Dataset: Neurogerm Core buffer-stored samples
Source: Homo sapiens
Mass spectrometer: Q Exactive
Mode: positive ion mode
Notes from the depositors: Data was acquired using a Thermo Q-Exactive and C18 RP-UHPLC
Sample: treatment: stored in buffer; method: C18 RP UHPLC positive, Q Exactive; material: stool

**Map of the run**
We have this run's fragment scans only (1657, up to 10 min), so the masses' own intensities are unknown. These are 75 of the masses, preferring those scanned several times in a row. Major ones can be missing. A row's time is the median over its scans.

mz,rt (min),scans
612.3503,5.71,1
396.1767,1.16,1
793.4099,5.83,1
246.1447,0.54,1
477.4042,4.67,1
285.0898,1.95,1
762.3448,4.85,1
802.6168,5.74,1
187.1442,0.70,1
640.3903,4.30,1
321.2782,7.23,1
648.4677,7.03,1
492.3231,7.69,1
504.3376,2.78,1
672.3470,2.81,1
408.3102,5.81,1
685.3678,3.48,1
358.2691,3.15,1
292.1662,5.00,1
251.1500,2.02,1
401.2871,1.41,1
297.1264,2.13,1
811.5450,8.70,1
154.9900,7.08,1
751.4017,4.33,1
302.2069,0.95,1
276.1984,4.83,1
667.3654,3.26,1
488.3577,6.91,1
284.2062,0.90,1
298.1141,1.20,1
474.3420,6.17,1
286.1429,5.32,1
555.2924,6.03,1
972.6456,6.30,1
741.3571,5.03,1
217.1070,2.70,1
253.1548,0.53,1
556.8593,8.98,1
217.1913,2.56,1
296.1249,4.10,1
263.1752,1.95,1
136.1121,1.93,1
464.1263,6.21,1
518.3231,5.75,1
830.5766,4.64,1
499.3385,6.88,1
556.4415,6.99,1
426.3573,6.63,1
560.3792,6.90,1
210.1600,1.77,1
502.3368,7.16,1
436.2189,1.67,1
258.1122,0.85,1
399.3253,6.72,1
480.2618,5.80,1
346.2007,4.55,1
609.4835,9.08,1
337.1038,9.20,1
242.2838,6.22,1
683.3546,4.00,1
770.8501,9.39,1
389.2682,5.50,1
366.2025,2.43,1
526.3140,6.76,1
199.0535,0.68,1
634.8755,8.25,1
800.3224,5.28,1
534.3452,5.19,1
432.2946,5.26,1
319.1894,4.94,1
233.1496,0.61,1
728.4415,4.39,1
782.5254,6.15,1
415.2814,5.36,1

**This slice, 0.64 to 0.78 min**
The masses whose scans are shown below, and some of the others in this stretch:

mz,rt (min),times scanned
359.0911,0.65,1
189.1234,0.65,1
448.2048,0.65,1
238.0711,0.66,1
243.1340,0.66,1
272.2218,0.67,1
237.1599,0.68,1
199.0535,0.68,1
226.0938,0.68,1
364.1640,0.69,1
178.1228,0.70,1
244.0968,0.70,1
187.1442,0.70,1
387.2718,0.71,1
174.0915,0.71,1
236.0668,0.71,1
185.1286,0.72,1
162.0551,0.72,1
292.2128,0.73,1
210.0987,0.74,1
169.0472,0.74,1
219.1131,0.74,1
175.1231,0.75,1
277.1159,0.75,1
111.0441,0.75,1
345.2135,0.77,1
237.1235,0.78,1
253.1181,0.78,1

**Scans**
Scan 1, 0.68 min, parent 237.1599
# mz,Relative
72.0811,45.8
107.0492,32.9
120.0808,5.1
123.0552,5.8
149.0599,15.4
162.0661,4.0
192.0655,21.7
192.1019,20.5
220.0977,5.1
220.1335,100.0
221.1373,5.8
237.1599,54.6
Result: The ion is C13H21N2O2+.

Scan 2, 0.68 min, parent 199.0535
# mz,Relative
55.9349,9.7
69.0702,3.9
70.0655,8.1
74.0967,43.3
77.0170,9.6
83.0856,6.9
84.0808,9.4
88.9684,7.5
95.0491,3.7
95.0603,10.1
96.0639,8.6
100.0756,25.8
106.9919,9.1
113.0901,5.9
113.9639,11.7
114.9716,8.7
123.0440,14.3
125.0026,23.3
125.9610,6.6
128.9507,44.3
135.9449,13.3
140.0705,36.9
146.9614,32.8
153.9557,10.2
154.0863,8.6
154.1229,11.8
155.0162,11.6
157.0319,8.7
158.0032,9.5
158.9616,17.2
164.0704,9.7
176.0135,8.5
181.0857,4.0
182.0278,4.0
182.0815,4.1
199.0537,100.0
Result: By mass alone: 140.0705 C7H10NO2+, 123.0440 C7H7O2+, 100.0756 C5H10NO+, 95.0603 C5H7N2+, 84.0808 C5H10N+. Often a marker: 84.0808 (lysine or pipecolate immonium); isomers are possible. No confident formula. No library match.

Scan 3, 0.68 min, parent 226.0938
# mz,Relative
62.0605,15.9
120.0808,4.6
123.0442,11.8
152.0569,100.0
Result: [M+H]+ of C8H11N5O3; best candidate, uncertain: Acyclovir, Nc1nc(O)c2ncn(COCCO)c2n1. Likely class: Imidazopyrimidines.
Candidates for C8H11N5O3 [M+H]+, with the chance of each: Acyclovir, Nc1nc(O)c2ncn(COCCO)c2n1: 64%; 2-amino-7-(2-hydroxyethoxymethyl)-1H-purin-6-one, Nc1nc2ncn(COCCO)c2c(=O)[nH]1: 10%; 2-amino-1-(2-hydroxyethoxymethyl)-7H-purin-6-one, Nc1nc2nc[nH]c2c(=O)n1COCCO: 3%; something else: 23%

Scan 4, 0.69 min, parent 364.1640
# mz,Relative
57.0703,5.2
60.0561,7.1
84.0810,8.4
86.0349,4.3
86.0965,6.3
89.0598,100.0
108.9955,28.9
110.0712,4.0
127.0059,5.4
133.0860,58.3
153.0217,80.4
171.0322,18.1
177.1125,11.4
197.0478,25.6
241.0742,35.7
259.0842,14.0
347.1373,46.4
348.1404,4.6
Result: Precursor loses NH3 to 347.1373. By mass alone: 133.0860 C6H13O3+, 89.0598 C4H9O2+, 86.0965 C5H12N+, 84.0810 C5H10N+, 57.0703 C4H9+. Often a marker: 133.0860 (polyethylene glycol unit), 89.0598 (polyethylene glycol unit); isomers are possible. No confident formula. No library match.

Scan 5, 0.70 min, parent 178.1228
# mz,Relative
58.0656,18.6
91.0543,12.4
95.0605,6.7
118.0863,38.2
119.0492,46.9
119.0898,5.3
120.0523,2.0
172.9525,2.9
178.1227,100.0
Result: Precursor loses C3H9N to 119.0492. [M]+ of C11H16NO, probably trimethyl(phenacyl)azanium, C[N+](C)(C)CC(=O)c1ccccc1.
Candidates for C11H16NO [M]+, with the chance of each: trimethyl(phenacyl)azanium, C[N+](C)(C)CC(=O)c1ccccc1: 73%; something else: 27%

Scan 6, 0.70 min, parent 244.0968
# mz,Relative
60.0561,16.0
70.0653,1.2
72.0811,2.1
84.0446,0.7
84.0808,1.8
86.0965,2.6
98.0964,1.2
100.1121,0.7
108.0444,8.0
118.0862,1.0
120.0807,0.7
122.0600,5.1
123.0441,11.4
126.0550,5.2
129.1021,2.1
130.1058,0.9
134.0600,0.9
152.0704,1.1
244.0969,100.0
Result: C14H14NO3+; most likely C14H13NO3 as [M+H]+. No structure assigned. A better scan would help confirm this.

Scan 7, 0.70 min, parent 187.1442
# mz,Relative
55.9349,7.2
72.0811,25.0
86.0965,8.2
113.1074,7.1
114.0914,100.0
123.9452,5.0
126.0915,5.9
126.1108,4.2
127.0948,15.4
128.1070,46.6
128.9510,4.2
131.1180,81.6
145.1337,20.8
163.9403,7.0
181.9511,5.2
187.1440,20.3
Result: C9H19N2O2+; most likely C9H18N2O2 as [M+H]+. No structure assigned. Likely class: Carboxylic acids and derivatives.
Candidates for C9H18N2O2 [M+H]+, with the chance of each: N-(4-acetamidobutyl)propanamide, CCC(=O)NCCCCNC(C)=O (in silico): 23%; something else: 77%

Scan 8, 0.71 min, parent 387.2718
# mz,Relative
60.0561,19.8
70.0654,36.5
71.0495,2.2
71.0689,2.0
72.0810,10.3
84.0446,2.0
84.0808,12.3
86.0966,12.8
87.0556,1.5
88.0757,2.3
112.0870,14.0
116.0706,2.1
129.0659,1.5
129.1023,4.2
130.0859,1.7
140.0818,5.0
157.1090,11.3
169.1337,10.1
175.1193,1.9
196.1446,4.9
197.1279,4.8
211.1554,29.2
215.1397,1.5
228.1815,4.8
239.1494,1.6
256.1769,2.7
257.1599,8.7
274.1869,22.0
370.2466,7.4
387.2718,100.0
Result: Precursor loses NH3 to 370.2466. C17H35N6O4+; most likely C17H34N6O4 as [M+H]+. No structure assigned. Likely class: Polypeptides.
Candidates for C17H34N6O4 [M+H]+, with the chance of each: Arg-Val-Ile, CCC(C)C(NC(=O)C(NC(=O)C(N)CCCN=C(N)N)C(C)C)C(=O)O: 17%; Arg-Val-Leu, CC(C)CC(NC(=O)C(NC(=O)C(N)CCCN=C(N)N)C(C)C)C(=O)O: 9%; something else: 74%

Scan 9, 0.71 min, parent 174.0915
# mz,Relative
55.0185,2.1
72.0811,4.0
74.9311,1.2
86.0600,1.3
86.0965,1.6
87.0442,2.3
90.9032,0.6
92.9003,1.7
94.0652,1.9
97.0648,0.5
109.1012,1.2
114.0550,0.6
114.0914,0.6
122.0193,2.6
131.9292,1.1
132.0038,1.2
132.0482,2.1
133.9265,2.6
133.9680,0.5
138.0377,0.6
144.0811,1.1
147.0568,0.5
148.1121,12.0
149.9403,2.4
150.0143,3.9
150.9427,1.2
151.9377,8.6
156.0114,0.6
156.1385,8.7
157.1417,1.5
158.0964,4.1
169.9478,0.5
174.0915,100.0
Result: By mass alone: 158.0964 C11H12N+, 144.0811 C10H10N+, 109.1012 C8H13+, 94.0652 C6H8N+, 55.0185 C3H3O+. No confident formula. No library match.

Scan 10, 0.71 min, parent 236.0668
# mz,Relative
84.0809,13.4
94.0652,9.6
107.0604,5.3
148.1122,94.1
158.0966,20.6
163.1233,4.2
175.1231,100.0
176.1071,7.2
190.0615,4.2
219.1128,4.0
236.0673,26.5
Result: Ion formula probably C10H10N3O4+. The call may need more than this one scan. Much of the strong signal is not assigned to this ion.

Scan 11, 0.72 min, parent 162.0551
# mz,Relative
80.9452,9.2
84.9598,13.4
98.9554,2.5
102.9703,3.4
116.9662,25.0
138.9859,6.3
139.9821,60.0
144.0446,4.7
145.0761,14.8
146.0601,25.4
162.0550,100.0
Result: Reads as magnesium adduct ion (MgC3H12N3OS+).

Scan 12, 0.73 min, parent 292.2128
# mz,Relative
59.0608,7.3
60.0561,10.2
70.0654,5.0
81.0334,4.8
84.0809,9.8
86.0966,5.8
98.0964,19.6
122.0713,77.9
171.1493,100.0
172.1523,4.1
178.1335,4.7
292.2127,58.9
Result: By mass alone: 171.1493 C9H19N2O+, 122.0713 C6H8N3+, 98.0964 C6H12N+, 84.0809 C5H10N+, 59.0608 C2H7N2+. Candidate ion formulas, none certain: C15H26N5O+, score 0.30. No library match.

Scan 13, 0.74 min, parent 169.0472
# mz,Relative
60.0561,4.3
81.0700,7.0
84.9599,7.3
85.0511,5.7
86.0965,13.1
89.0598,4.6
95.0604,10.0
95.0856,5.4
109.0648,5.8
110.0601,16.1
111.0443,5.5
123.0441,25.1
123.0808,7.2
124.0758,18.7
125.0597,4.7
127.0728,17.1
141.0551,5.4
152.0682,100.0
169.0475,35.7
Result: By mass alone: 95.0604 C5H7N2+. No confident formula. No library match.

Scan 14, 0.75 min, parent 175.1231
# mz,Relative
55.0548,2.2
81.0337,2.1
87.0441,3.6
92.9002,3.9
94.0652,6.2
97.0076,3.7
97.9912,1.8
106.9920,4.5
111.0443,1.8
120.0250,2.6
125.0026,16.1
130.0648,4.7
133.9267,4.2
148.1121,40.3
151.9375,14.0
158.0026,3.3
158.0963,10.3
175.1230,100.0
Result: Precursor loses NH3 to 158.0963, HCN to 148.1121, C2H7N to 130.0648. Ion formula probably C11H15N2+. Possibly formed in the source.

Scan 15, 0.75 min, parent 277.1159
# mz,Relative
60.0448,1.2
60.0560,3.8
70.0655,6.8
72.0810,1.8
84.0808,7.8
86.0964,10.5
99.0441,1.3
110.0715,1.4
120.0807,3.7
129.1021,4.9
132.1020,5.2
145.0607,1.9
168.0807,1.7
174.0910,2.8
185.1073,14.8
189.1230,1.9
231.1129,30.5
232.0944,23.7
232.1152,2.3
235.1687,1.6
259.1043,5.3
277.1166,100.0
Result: Precursor loses CH3NO to 232.0944. Ion formula probably C12H18N2NaO4+. Another ion of the same compound would help confirm this.

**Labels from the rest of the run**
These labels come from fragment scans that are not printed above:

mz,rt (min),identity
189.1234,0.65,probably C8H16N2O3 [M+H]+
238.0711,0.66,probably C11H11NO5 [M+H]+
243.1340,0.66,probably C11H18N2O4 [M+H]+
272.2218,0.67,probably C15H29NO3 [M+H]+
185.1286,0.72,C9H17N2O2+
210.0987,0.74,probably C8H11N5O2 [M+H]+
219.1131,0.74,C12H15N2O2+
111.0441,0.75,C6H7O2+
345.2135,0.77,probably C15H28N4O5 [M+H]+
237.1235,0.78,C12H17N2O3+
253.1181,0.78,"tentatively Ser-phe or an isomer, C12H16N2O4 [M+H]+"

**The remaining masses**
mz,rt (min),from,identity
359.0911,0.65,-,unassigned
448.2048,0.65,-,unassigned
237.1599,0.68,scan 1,C13H21N2O2+
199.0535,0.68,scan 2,unassigned
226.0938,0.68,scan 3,"tentatively Acyclovir, C8H11N5O3 [M+H]+"
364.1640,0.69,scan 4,unassigned
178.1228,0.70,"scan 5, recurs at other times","likely trimethyl(phenacyl)azanium, C11H16NO [M]+ (perhaps background, or a peak's tail)"
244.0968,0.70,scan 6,probably C14H13NO3 [M+H]+
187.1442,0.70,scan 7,probably C9H18N2O2 [M+H]+
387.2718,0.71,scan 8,probably C17H34N6O4 [M+H]+
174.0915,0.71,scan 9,unassigned
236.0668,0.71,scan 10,tentatively C10H10N3O4+ (the spectrum may be mixed)
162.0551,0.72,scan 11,probably a magnesium adduct ion
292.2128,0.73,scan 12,unassigned
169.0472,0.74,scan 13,unassigned
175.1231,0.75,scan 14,tentatively C11H15N2+
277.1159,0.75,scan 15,tentatively C12H18N2NaO4+